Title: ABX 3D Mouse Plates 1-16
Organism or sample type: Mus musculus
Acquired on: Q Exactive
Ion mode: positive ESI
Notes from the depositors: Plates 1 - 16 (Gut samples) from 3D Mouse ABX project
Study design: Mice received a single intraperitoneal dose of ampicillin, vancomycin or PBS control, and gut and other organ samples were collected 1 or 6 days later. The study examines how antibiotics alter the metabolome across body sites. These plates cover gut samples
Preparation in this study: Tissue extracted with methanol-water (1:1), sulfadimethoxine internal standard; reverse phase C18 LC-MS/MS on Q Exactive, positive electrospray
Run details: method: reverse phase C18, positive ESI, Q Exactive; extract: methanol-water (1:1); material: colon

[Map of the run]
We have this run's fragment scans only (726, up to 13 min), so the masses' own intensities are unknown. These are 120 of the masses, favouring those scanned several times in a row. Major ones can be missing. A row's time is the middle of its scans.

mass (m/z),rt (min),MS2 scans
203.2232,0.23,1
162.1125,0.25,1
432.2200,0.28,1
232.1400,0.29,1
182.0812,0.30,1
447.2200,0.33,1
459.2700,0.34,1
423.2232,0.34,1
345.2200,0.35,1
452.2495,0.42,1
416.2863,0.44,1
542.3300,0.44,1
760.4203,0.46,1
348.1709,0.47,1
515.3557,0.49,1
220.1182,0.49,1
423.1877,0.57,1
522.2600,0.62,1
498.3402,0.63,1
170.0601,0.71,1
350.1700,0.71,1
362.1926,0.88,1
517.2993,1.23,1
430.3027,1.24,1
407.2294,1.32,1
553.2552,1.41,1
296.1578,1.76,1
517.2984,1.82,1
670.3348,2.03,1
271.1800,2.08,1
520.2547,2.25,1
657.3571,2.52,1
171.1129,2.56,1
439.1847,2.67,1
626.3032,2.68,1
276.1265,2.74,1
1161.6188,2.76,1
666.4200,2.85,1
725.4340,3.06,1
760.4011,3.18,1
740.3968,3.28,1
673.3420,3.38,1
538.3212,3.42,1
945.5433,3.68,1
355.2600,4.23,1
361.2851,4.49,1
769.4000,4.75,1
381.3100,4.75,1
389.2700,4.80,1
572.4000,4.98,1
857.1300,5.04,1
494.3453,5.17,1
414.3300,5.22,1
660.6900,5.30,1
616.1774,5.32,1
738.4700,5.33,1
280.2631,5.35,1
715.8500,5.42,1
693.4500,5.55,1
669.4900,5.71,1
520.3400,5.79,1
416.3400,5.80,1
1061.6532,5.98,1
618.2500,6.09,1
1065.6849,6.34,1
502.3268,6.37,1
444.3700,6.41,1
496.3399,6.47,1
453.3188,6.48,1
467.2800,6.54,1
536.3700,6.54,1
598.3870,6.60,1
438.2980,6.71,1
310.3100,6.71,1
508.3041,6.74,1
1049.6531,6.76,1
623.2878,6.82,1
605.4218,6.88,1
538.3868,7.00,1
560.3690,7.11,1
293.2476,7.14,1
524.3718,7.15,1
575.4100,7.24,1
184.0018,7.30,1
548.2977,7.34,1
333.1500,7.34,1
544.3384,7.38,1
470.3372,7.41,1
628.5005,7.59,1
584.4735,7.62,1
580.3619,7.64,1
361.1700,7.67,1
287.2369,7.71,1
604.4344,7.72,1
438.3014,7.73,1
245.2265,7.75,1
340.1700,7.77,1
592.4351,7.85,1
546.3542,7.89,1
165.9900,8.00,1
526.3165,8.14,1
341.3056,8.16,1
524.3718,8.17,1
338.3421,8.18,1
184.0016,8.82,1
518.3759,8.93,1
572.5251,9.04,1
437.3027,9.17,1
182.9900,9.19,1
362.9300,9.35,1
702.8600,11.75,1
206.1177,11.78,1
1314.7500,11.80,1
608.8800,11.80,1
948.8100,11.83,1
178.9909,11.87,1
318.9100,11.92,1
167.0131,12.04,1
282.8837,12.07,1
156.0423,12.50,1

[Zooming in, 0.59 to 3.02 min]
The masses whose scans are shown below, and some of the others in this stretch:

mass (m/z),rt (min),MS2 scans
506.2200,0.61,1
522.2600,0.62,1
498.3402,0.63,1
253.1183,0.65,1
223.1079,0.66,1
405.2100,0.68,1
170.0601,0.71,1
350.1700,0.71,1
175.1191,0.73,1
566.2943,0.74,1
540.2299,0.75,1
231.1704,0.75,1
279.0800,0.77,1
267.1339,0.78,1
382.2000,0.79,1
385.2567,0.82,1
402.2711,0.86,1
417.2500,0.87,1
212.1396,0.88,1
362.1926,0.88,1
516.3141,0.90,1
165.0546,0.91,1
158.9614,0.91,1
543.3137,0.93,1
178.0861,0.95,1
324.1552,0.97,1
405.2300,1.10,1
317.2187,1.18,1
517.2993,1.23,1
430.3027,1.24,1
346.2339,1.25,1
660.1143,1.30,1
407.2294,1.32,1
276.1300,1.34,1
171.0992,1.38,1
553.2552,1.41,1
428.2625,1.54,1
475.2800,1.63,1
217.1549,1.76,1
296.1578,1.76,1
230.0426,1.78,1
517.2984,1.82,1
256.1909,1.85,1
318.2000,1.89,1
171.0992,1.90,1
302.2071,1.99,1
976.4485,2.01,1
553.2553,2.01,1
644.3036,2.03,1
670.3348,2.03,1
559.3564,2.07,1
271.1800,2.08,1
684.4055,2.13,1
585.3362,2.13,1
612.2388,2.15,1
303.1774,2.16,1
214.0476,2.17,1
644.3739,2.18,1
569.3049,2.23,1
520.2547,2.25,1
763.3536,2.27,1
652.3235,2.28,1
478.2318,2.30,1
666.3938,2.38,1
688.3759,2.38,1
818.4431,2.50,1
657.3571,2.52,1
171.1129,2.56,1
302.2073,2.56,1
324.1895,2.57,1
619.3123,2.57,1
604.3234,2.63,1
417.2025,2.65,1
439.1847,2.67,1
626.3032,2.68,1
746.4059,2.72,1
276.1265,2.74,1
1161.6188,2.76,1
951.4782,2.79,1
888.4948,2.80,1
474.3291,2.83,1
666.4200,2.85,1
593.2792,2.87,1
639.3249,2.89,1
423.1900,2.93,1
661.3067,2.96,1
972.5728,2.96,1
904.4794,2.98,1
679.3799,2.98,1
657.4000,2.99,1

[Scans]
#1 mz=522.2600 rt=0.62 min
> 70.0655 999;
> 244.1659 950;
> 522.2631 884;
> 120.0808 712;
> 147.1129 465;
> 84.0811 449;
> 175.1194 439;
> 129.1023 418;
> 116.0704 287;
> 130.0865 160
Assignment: Tentative formulas, best first: C29H36N3O6+ 0.32. Fragments with one fitting formula: 147.1129 C6H15N2O2+, 130.0865 C6H12NO2+, 129.1023 C6H13N2O+, 120.0808 C8H10N+, 116.0704 C5H10NO2+, 84.0811 C5H10N+, 70.0655 C4H8N+.

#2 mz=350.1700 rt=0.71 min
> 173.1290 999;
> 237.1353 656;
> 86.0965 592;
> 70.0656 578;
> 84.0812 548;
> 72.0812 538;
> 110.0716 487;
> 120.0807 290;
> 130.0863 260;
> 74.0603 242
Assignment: Tentative composition C17H24N3O5+. This scan alone may not settle the call.
Structure candidates for C17H23N3O5 [M+H]+, most likely first: 41% Pro-Tyr-Ala, CC(NC(=O)C(Cc1ccc(O)cc1)NC(=O)C1CCCN1)C(=O)O | 59% something else
Annotated peaks: 70.0656: C4H8N+ | 72.0812: C4H10N+ | 74.0603: C3H8NO+ | 84.0812: C5H10N+ | 86.0965: C5H12N+ | 110.0716: C5H8N3+ | 120.0807: C8H10N+ | 130.0863: C6H12NO2+ | 173.1290: C8H17N2O2+ | 237.1353: C13H19NO3+•

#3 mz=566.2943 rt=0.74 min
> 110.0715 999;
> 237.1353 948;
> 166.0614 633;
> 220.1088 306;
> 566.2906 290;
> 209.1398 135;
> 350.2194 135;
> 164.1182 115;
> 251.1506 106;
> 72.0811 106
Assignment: Tentative composition C25H40N7O8+.
Annotated peaks: 72.0811: C4H10N+ | 110.0715: C5H8N3+ | 164.1182: C9H14N3+ | 166.0614: C7H8N3O2+ | 209.1398: C10H17N4O+ | 220.1088: C11H14N3O2+ | 237.1353: C11H17N4O2+ | 251.1506: C12H19N4O2+ | 566.2906: precursor

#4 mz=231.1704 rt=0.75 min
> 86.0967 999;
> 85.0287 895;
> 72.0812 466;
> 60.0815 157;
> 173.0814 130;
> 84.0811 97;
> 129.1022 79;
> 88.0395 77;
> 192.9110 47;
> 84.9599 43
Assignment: Tentatively ValylIsoleucine, CCC(C)C(NC(=O)C(N)C(C)C)C(=O)O or a related isomer (C11H22N2O3, [M+H]+).
Annotated peaks: 60.0815: C3H10N+ | 72.0812: C4H10N+ | 84.0811: C5H10N+ | 85.0287: C4H5O2+ | 86.0967: C5H12N+ | 88.0395: C3H6NO2+ | 129.1022: C6H13N2O+

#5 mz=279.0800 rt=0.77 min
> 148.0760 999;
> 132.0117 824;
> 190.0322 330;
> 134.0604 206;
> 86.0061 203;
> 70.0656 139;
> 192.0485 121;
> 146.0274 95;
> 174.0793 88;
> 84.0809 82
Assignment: [M+H]+ of C13H14N2O3S; best candidate, uncertain: O=C(O)C1CSC(Cc2c[nH]c3ccc(O)cc23)N1.
Structure candidates for C13H14N2O3S [M+H]+, most likely first: 66% O=C(O)C1CSC(Cc2c[nH]c3ccc(O)cc23)N1 | 34% something else
Annotated peaks: 70.0656: C4H8N+ | 84.0809: C5H10N+ | 86.0061: C3H4NS+ | 132.0117: C4H6NO2S+ | 134.0604: C8H8NO+ | 146.0274: C5H8NO2S+ | 148.0760: C9H10NO+ | 190.0322: C10H8NOS+ loss of C3H7NO2 | 192.0485: C10H10NOS+ loss of C3H5NO2

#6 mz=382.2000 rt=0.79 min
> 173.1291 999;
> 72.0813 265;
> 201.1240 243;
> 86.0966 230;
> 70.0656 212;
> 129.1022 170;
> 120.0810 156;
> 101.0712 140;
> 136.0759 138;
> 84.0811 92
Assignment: Fragments with one fitting formula: 173.1291 C8H17N2O2+, 136.0759 C8H10NO+, 120.0810 C8H10N+, 101.0712 C4H9N2O+, 86.0966 C5H12N+, 84.0811 C5H10N+, 72.0813 C4H10N+, 70.0656 C4H8N+.

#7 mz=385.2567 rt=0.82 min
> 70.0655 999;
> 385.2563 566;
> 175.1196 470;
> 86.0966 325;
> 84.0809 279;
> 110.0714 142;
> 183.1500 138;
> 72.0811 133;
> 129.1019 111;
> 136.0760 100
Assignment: C17H33N6O4+; most likely C17H32N6O4 as [M+H]+. No structure assigned.
Annotated peaks: 70.0655: C4H8N+ | 72.0811: C4H10N+ | 84.0809: C5H10N+ | 86.0966: C5H12N+ | 110.0714: C5H8N3+ | 129.1019: C6H13N2O+ | 136.0760: C8H10NO+ | 175.1196: C6H15N4O2+ | 183.1500: C10H19N2O+ | 385.2563: precursor

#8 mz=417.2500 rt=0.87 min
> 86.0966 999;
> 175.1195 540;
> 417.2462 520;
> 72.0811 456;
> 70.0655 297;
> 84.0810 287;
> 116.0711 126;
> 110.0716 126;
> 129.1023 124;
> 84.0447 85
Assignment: Tentative formulas, best first: C22H33N4O4+ 0.37. Fragments with one fitting formula: 129.1023 C6H13N2O+, 116.0711 C5H10NO2+, 110.0716 C5H8N3+, 86.0966 C5H12N+, 84.0810 C5H10N+, 84.0447 C4H6NO+, 72.0811 C4H10N+, 70.0655 C4H8N+.

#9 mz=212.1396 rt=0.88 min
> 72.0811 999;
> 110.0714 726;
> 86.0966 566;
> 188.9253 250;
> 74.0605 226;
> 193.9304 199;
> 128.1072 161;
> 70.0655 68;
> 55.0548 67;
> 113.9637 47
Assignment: Tentative composition C10H18N3O2+.
Annotated peaks: 55.0548: C4H7+ | 70.0655: C4H8N+ | 72.0811: C4H10N+ | 74.0605: C3H8NO+ | 86.0966: C5H12N+ | 110.0714: C5H8N3+ | 128.1072: C7H14NO+ loss of C3H4N2O

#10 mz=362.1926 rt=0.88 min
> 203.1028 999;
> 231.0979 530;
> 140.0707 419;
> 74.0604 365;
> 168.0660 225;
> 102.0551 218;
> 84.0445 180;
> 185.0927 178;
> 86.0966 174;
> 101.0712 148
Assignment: C15H28N3O7+; most likely C15H27N3O7 as [M+H]+. No structure assigned.
Structure candidates for C15H27N3O7 [M+H]+, most likely first: 25% Thr-Glu-Leu, CC(C)CC(NC(=O)C(CCC(=O)O)NC(=O)C(N)C(C)O)C(=O)O | 9% Thr-Glu-Ile, CCC(C)C(NC(=O)C(CCC(=O)O)NC(=O)C(N)C(C)O)C(=O)O | 66% something else
Annotated peaks: 74.0604: C3H8NO+ | 84.0445: C4H6NO+ | 86.0966: C5H12N+ | 101.0712: C4H9N2O+ | 102.0551: C4H8NO2+ | 140.0707: C7H10NO2+ | 168.0660: C8H10NO3+ | 185.0927: C8H13N2O3+ | 203.1028: C8H15N2O4+ | 231.0979: C9H15N2O5+

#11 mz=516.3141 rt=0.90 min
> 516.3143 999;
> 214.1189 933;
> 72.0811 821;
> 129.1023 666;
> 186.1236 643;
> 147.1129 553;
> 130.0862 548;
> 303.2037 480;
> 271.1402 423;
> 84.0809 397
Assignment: Fragments with one fitting formula: 147.1129 C6H15N2O2+, 129.1023 C6H13N2O+, 84.0809 C5H10N+, 72.0811 C4H10N+.

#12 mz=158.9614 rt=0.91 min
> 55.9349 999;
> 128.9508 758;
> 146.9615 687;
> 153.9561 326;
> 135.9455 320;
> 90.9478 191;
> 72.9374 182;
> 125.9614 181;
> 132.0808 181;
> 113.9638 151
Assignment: Reads as salt cluster ion.

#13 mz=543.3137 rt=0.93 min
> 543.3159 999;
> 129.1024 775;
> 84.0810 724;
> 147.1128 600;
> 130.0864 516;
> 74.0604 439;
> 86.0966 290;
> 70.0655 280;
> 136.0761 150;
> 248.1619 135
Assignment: C24H43N6O8+; most likely C24H42N6O8 as [M+H]+. No structure assigned.
Structure candidates for C24H42N6O8 [M+H]+, most likely first: 11% CC(C)CC(NC(=O)C1CCC(=O)N1)C(=O)NC(C)C(=O)NC(C(=O)NC(CCCCN)C(=O)O)C(C)O (in silico) | 89% something else
Annotated peaks: 70.0655: C4H8N+ | 74.0604: C3H8NO+ | 84.0810: C5H10N+ | 86.0966: C5H12N+ | 129.1024: C6H13N2O+ | 130.0864: C6H12NO2+ | 136.0761: C8H10NO+ | 147.1128: C6H15N2O2+ | 543.3159: precursor

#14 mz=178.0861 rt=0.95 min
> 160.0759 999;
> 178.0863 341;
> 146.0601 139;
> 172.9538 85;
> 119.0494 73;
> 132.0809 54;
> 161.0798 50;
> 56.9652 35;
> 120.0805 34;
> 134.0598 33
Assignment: Likely 5-Hydroxytryptophol, OCCc1c[nH]c2ccc(O)cc12 (C10H11NO2, [M+H]+). Likely class: Indoles and derivatives.
Structure candidates for C10H11NO2 [M+H]+, most likely first: 80% 5-Hydroxytryptophol, OCCc1c[nH]c2ccc(O)cc12 | 20% something else
Annotated peaks: 119.0494: C8H7O+ loss of C2H5NO | 132.0809: C9H10N+ loss of CH2O2 | 146.0601: C9H8NO+ loss of CH4O | 160.0759: C10H10NO+ loss of H2O | 178.0863: precursor

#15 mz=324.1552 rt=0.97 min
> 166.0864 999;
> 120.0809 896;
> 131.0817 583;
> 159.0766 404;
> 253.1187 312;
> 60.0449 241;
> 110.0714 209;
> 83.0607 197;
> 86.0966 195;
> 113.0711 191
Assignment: Likely Ala-Ser-Phe, CC(N)C(=O)NC(CO)C(=O)NC(Cc1ccccc1)C(=O)O or a close isomer (C15H21N3O5, [M+H]+). Likely class: Polypeptides.
Annotated peaks: 60.0449: C2H6NO+ | 83.0607: C4H7N2+ | 86.0966: C5H12N+ | 110.0714: C5H8N3+ | 113.0711: C5H9N2O+ | 120.0809: C8H10N+ | 131.0817: C5H11N2O2+ | 159.0766: C6H11N2O3+ | 166.0864: C9H12NO2+ | 253.1187: C12H17N2O4+ loss of C3H5NO

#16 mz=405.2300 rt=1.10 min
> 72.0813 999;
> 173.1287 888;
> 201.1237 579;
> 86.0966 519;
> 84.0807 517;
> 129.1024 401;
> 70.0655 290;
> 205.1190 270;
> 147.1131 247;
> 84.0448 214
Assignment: Fragments with one fitting formula: 173.1287 C8H17N2O2+, 147.1131 C6H15N2O2+, 129.1024 C6H13N2O+, 86.0966 C5H12N+, 84.0807 C5H10N+, 84.0448 C4H6NO+, 72.0813 C4H10N+, 70.0655 C4H8N+.

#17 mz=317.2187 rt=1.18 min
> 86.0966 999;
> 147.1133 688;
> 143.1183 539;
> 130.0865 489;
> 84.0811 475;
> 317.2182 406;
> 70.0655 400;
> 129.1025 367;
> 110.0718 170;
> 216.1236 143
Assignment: C14H29N4O4+; most likely C14H28N4O4 as [M+H]+. No structure assigned. Likely class: Polypeptides.
Structure candidates for C14H28N4O4 [M+H]+, most likely first: 9% leucylglycyllysine, CC(C)CC(N)C(=O)NCC(=O)NC(CCCCN)C(=O)O | 7% isoleucylglycyllysine, CCC(C)C(N)C(=O)NCC(=O)NC(CCCCN)C(=O)O | 4% glycylisoleucyllysine, CCC(C)C(NC(=O)CN)C(=O)NC(CCCCN)C(=O)O | 80% something else
Annotated peaks: 70.0655: C4H8N+ | 84.0811: C5H10N+ | 86.0966: C5H12N+ | 110.0718: C5H8N3+ | 129.1025: C6H13N2O+ | 130.0865: C6H12NO2+ | 143.1183: C7H15N2O+ | 147.1133: C6H15N2O2+ | 216.1236: C10H18NO4+ | 317.2182: precursor

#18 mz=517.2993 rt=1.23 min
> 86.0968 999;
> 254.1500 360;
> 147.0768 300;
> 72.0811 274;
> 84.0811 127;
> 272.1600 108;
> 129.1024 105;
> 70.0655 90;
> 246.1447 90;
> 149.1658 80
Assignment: Tentative composition C22H41N6O8+. Likely class: Carboxylic acids and derivatives.
Annotated peaks: 70.0655: C4H8N+ | 72.0811: C4H10N+ | 84.0811: C5H10N+ | 86.0968: C5H12N+ | 129.1024: C6H13N2O+ | 147.0768: C5H11N2O3+ | 246.1447: C10H20N3O4+ | 254.1500: C12H20N3O3+ | 272.1600: C12H22N3O4+

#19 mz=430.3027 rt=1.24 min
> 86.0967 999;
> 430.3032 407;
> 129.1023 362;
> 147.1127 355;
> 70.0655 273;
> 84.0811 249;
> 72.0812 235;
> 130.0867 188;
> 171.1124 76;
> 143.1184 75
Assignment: Tentatively CCC(C)C(N)C(=O)NC(C(=O)NC(C)C(=O)NC(CCCCN)C(=O)O)C(C)C or a related isomer (C20H39N5O5, [M+H]+).
Annotated peaks: 70.0655: C4H8N+ | 72.0812: C4H10N+ | 84.0811: C5H10N+ | 86.0967: C5H12N+ | 129.1023: C6H13N2O+ | 130.0867: C6H12NO2+ | 143.1184: C7H15N2O+ | 147.1127: C6H15N2O2+ | 171.1124: C8H15N2O2+ | 430.3032: precursor

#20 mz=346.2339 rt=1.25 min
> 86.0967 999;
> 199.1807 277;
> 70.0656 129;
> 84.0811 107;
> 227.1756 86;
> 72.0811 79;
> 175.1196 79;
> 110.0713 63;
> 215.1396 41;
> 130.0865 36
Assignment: Tentatively Leu-Leu-Thr, CC(C)CC(N)C(=O)NC(CC(C)C)C(=O)NC(C(=O)O)C(C)O or a related isomer (C16H31N3O5, [M+H]+). Likely class: Polypeptides.
Annotated peaks: 70.0656: C4H8N+ | 72.0811: C4H10N+ | 84.0811: C5H10N+ | 86.0967: C5H12N+ | 110.0713: C5H8N3+ | 199.1807: C11H23N2O+ | 215.1396: C10H19N2O3+ | 227.1756: C12H23N2O2+

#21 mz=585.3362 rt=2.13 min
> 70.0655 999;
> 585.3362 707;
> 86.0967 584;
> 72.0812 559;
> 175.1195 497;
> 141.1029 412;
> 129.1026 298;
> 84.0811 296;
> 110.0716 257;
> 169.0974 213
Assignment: Fragments with one fitting formula: 169.0974 C8H13N2O2+, 141.1029 C7H13N2O+, 129.1026 C6H13N2O+, 110.0716 C5H8N3+, 86.0967 C5H12N+, 84.0811 C5H10N+, 72.0812 C4H10N+, 70.0655 C4H8N+.

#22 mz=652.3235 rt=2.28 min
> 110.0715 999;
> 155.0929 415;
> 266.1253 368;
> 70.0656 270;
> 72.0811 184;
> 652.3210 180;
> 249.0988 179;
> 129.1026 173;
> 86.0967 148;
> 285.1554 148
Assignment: Tentative composition C28H46N9O7S+. This ion alone may not settle the call.
Annotated peaks: 70.0656: C4H8N+ | 72.0811: C4H10N+ | 86.0967: C5H12N+ | 110.0715: C5H8N3+ | 129.1026: C6H13N2O+ | 155.0929: C6H11N4O+ | 249.0988: C11H13N4O3+ | 266.1253: C11H16N5O3+ | 285.1554: C12H21N4O4+ | 652.3210: precursor

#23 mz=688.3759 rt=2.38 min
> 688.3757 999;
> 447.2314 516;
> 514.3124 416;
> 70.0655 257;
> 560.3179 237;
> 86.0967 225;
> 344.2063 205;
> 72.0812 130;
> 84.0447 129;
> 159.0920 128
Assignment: C30H51N9NaO8+; most likely C30H51N9O8 as [M+Na]+. No structure assigned.
Annotated peaks: 70.0655: C4H8N+ | 72.0812: C4H10N+ | 84.0447: C4H6NO+ | 86.0967: C5H12N+ | 159.0920: C10H11N2+ | 688.3757: precursor

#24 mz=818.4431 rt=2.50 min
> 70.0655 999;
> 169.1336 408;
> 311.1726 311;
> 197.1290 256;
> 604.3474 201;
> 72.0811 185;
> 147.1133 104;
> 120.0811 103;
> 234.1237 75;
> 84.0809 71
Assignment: Tentatively CC(C)C(N)C(=O)NC(CC(=O)O)C(=O)N1CCCC1C(=O)NC(C(=O)NC(CC(N)=O)C(=O)NC(Cc1ccccc1)C(=O)NC(CCCCN)C(=O)O)C(C)C or a related isomer (C38H59N9O11, [M+H]+).
Annotated peaks: 70.0655: C4H8N+ | 72.0811: C4H10N+ | 84.0809: C5H10N+ | 120.0811: C8H10N+ | 147.1133: C6H15N2O2+ | 169.1336: C9H17N2O+ | 197.1290: C10H17N2O2+ | 234.1237: C12H16N3O2+

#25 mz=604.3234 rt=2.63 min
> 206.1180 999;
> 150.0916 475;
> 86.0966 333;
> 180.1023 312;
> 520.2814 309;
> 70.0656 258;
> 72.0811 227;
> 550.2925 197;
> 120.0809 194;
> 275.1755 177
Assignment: Tentative composition C31H46N3O9+.
Structure candidates for C31H45N3O9 [M+H]+, most likely first: 14% O=C(CCc1ccc(O)cc1)NCCCN(CCCCNCC(=O)C(O)C(O)C(O)CO)C(=O)CCc1ccc(O)cc1 (in silico) | 86% something else
Annotated peaks: 70.0656: C4H8N+ | 72.0811: C4H10N+ | 86.0966: C5H12N+ | 120.0809: C8H10N+ | 150.0916: C9H12NO+ | 180.1023: C10H14NO2+ | 206.1180: C12H16NO2+ | 275.1755: C16H23N2O2+ | 520.2814: C30H38N3O5+ | 550.2925: C31H40N3O6+ loss of 3 H2O

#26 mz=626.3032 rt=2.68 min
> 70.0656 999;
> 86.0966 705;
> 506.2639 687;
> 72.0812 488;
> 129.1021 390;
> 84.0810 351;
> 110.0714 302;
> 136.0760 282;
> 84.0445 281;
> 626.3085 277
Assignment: Tentative composition C26H45N5NaO11+. This ion alone may not settle the call.
Annotated peaks: 70.0656: C4H8N+ | 72.0812: C4H10N+ | 84.0445: C4H6NO+ | 84.0810: C5H10N+ | 86.0966: C5H12N+ | 110.0714: C5H8N3+ | 129.1021: C6H13N2O+ | 136.0760: C8H10NO+ | 506.2639: C24H36N5O7+ | 626.3085: precursor

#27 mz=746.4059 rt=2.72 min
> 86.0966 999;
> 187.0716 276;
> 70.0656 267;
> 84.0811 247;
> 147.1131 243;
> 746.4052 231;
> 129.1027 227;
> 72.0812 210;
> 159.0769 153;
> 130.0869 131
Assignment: Tentative composition C31H56N9O12+.
Annotated peaks: 70.0656: C4H8N+ | 72.0812: C4H10N+ | 84.0811: C5H10N+ | 86.0966: C5H12N+ | 129.1027: C6H13N2O+ | 130.0869: C6H12NO2+ | 147.1131: C6H15N2O2+ | 159.0769: C6H11N2O3+ | 187.0716: C7H11N2O4+ | 746.4052: precursor

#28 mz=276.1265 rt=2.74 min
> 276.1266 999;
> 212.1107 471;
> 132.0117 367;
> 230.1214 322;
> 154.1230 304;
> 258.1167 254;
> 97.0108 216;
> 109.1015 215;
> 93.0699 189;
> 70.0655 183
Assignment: [M+H]+ of C12H21NO4S; best candidate, uncertain: 2-(7-carboxyheptyl)-1,3-thiazolidine-4-carboxylic acid, O=C(O)CCCCCCCC1NC(C(=O)O)CS1. Likely class: Carboxylic acids and derivatives.
Structure candidates for C12H21NO4S [M+H]+, most likely first: 68% 2-(7-carboxyheptyl)-1,3-thiazolidine-4-carboxylic acid, O=C(O)CCCCCCCC1NC(C(=O)O)CS1 | 32% something else
Annotated peaks: 70.0655: C4H8N+ | 93.0699: C7H9+ | 97.0108: C5H5S+ | 109.1015: C8H13+ | 132.0117: C4H6NO2S+ | 154.1230: C9H16NO+ | 212.1107: C11H18NOS+ loss of CH2O2 + H2O | 230.1214: C11H20NO2S+ loss of CH2O2 | 258.1167: C12H20NO3S+ loss of H2O | 276.1266: precursor

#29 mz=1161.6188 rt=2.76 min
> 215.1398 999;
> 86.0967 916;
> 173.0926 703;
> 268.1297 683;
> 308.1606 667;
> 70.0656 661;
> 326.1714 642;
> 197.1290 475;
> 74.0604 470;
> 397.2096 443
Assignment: Tentative composition C50H89N12O17S+.
Annotated peaks: 70.0656: C4H8N+ | 74.0604: C3H8NO+ | 86.0967: C5H12N+ | 173.0926: C7H13N2O3+ | 215.1398: C10H19N2O3+

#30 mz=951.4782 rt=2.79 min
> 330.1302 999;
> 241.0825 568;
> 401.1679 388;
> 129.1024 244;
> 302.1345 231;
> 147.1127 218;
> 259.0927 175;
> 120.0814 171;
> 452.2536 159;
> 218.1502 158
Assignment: Fragments with one fitting formula: 147.1127 C6H15N2O2+, 129.1024 C6H13N2O+, 120.0814 C8H10N+.

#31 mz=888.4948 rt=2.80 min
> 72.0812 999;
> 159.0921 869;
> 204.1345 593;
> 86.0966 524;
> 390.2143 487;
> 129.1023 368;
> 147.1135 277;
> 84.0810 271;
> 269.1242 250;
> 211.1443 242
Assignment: Tentative composition C41H66N11O11+.
Annotated peaks: 72.0812: C4H10N+ | 84.0810: C5H10N+ | 86.0966: C5H12N+ | 129.1023: C6H13N2O+ | 147.1135: C6H15N2O2+ | 159.0921: C10H11N2+ | 204.1345: C8H18N3O3+ | 211.1443: C11H19N2O2+

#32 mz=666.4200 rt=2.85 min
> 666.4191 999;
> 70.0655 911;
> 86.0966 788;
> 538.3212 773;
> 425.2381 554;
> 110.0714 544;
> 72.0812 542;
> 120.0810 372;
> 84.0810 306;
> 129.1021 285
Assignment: C30H57N7NaO8+; most likely C30H57N7O8 as [M+Na]+. No structure assigned. Likely class: Carboxylic acids and derivatives. This ion alone may not settle the call.
Annotated peaks: 70.0655: C4H8N+ | 72.0812: C4H10N+ | 84.0810: C5H10N+ | 86.0966: C5H12N+ | 110.0714: C5H8N3+ | 120.0810: C8H10N+ | 129.1021: C6H13N2O+ | 538.3212: C24H45N5NaO7+ | 666.4191: precursor

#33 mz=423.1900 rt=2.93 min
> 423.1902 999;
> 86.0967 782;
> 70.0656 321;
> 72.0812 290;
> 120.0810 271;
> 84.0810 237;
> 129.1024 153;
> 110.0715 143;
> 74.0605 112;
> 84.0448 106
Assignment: C22H28N2NaO5+; most likely C22H28N2O5 as [M+Na]+. No structure assigned. This ion alone may not settle the call.
Annotated peaks: 70.0656: C4H8N+ | 72.0812: C4H10N+ | 74.0605: C3H8NO+ | 84.0448: C4H6NO+ | 84.0810: C5H10N+ | 86.0967: C5H12N+ | 120.0810: C8H10N+ | 129.1024: C6H13N2O+ | 423.1902: precursor

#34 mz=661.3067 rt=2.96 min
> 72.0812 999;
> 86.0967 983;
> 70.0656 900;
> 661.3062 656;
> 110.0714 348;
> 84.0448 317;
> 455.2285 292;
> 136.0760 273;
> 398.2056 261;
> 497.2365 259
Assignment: C30H46N4NaO11+; most likely C30H46N4O11 as [M+Na]+. No structure assigned. This scan alone may not settle the call.
Structure candidates for C30H46N4O11 [M+Na]+, most likely first: 8% CC(C)CC(NC(=O)C(NCC(=O)C(O)C(O)C(O)CO)C(C)O)C(=O)NC(Cc1ccccc1)C(=O)N1CCCC1C(=O)O (in silico) | 6% CC(C)CC(NC(=O)C1CCCN1C(=O)C(NCC(=O)C(O)C(O)C(O)CO)C(C)O)C(=O)NC(Cc1ccccc1)C(=O)O (in silico) | 86% something else
Annotated peaks: 70.0656: C4H8N+ | 72.0812: C4H10N+ | 84.0448: C4H6NO+ | 86.0967: C5H12N+ | 110.0714: C5H8N3+ | 136.0760: C8H10NO+ | 398.2056: C20H29N3NaO4+ | 661.3062: precursor

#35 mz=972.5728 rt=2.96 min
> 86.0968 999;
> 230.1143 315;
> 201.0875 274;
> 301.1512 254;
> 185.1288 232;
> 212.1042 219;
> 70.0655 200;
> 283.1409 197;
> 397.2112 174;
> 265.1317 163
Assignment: Fragments with one fitting formula: 86.0968 C5H12N+, 70.0655 C4H8N+.

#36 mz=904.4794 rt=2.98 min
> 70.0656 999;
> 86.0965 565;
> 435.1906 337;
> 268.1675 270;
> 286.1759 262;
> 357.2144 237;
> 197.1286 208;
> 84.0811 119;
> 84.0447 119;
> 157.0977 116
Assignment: C39H70N9O13S+; most likely C39H69N9O13S as [M+H]+. No structure assigned.
Annotated peaks: 70.0656: C4H8N+ | 84.0447: C4H6NO+ | 84.0811: C5H10N+ | 86.0965: C5H12N+ | 157.0977: C7H13N2O2+ | 286.1759: C13H24N3O4+

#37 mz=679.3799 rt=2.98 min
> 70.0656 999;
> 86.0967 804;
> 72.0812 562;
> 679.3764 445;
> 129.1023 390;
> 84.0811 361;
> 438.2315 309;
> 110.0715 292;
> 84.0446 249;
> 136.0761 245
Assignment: Fragments with one fitting formula: 136.0761 C8H10NO+, 129.1023 C6H13N2O+, 110.0715 C5H8N3+, 86.0967 C5H12N+, 84.0811 C5H10N+, 84.0446 C4H6NO+, 72.0812 C4H10N+, 70.0656 C4H8N+.

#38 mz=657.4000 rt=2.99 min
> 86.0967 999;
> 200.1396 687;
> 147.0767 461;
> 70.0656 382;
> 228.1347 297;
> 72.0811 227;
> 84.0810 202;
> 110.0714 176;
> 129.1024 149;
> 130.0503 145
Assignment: Fragments with one fitting formula: 147.0767 C5H11N2O3+, 130.0503 C5H8NO3+, 129.1024 C6H13N2O+, 110.0714 C5H8N3+, 86.0967 C5H12N+, 84.0810 C5H10N+, 72.0811 C4H10N+, 70.0656 C4H8N+.

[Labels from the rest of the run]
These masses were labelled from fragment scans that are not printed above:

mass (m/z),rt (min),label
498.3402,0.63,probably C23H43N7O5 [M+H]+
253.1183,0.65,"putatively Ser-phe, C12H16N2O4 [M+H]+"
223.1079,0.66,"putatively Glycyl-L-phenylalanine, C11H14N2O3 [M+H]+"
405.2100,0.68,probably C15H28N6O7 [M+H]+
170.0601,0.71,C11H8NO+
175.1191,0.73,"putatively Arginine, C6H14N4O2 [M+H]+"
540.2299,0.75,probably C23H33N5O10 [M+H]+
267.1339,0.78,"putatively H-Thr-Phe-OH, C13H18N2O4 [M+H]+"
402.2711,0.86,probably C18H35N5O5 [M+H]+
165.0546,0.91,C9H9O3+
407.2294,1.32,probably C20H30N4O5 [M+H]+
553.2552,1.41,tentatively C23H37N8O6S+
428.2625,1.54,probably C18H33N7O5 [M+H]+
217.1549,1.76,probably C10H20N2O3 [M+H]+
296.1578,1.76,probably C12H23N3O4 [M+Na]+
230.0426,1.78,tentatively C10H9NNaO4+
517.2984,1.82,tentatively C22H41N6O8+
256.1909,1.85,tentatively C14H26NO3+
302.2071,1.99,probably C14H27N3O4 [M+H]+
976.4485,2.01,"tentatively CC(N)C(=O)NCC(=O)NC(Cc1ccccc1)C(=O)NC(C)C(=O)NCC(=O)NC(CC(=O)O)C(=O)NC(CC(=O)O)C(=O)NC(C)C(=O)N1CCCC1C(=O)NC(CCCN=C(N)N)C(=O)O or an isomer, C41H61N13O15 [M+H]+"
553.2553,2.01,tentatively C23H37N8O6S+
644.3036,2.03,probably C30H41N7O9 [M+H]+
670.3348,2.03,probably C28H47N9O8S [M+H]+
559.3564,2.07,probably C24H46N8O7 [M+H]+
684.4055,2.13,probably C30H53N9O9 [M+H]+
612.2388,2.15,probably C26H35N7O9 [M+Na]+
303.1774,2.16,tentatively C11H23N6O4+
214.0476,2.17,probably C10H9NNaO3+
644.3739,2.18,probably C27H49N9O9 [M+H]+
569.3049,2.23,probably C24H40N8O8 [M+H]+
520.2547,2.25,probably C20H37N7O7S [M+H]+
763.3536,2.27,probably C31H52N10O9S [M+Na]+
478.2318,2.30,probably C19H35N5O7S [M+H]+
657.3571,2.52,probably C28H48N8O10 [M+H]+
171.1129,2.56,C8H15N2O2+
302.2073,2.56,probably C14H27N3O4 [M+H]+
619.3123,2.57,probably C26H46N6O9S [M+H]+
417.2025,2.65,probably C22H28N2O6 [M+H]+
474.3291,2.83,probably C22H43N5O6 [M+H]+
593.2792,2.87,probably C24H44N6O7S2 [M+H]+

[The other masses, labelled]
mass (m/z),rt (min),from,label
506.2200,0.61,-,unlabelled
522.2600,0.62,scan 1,unlabelled
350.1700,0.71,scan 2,tentatively C17H24N3O5+
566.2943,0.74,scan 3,tentatively C25H40N7O8+
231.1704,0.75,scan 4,"tentatively ValylIsoleucine or an isomer, C11H22N2O3 [M+H]+"
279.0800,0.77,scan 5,"tentatively O=C(O)C1CSC(Cc2c[nH]c3ccc(O)cc23)N1, C13H14N2O3S [M+H]+"
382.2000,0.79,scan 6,unlabelled
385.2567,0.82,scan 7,probably C17H32N6O4 [M+H]+
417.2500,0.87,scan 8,unlabelled
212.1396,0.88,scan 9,tentatively C10H18N3O2+
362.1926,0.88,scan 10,probably C15H27N3O7 [M+H]+
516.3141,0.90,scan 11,unlabelled
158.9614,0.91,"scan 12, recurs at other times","probably a salt cluster ion (perhaps background, or a peak's tail)"
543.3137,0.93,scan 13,probably C24H42N6O8 [M+H]+
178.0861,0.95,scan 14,"likely 5-Hydroxytryptophol, C10H11NO2 [M+H]+"
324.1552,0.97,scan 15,"likely Ala-Ser-Phe or an isomer, C15H21N3O5 [M+H]+"
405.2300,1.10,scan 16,unlabelled
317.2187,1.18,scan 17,probably C14H28N4O4 [M+H]+
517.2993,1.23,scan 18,tentatively C22H41N6O8+
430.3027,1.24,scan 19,"tentatively CCC(C)C(N)C(=O)NC(C(=O)NC(C)C(=O)NC(CCCCN)C(=O)O)C(C)C or an isomer, C20H39N5O5 [M+H]+"
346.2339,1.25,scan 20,"tentatively Leu-Leu-Thr or an isomer, C16H31N3O5 [M+H]+"
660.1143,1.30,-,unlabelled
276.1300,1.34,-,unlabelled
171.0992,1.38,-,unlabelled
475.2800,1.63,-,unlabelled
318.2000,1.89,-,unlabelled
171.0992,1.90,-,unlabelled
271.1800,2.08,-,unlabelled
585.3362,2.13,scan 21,unlabelled
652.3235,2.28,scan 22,tentatively C28H46N9O7S+
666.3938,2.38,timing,probably [M+H]+ of the molecule that gives 688.3759 (C30H51N9O8)
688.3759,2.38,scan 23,probably C30H51N9O8 [M+Na]+
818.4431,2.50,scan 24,"tentatively CC(C)C(N)C(=O)NC(CC(=O)O)C(=O)N1CCCC1C(=O)NC(C(=O)NC(CC(N)=O)C(=O)NC(Cc1ccccc1)C(=O)NC(CCCCN)C(=O)O)C(C)C or an isomer, C38H59N9O11 [M+H]+"
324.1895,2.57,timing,probably [M+Na]+ of the molecule that gives 302.2073 (C14H27N3O4)
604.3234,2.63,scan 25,tentatively C31H46N3O9+
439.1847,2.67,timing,probably [M+Na]+ of the molecule that gives 417.2025 (C22H28N2O6)
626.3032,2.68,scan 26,tentatively C26H45N5NaO11+
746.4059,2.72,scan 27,tentatively C31H56N9O12+
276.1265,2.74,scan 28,"tentatively 2-(7-carboxyheptyl)-1,3-thiazolidine-4-carboxylic acid, C12H21NO4S [M+H]+"
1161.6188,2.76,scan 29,tentatively C50H89N12O17S+
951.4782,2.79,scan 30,unlabelled
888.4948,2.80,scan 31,tentatively C41H66N11O11+
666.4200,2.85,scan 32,probably C30H57N7O8 [M+Na]+
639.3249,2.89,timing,probably [M+H]+ of the molecule that gives 661.3067 (C30H46N4O11)
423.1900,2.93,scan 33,probably C22H28N2O5 [M+Na]+
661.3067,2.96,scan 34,probably C30H46N4O11 [M+Na]+
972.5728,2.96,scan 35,unlabelled
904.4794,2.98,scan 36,probably C39H69N9O13S [M+H]+
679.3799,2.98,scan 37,unlabelled
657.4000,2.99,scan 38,unlabelled

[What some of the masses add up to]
- At 2.38 min, 2 masses probably come from one molecule, C30H51N9O8: 688.3759 [M+Na]+ and 666.3938 [M+H]+.
- At 2.56 min, 2 masses probably come from one molecule, C14H27N3O4: 302.2073 [M+H]+ and 324.1895 [M+Na]+.
- At 2.65 min, 2 masses probably come from one molecule, C22H28N2O6: 417.2025 [M+H]+ and 439.1847 [M+Na]+.
- At 2.96 min, 2 masses probably come from one molecule, C30H46N4O11: 661.3067 [M+Na]+ and 639.3249 [M+H]+.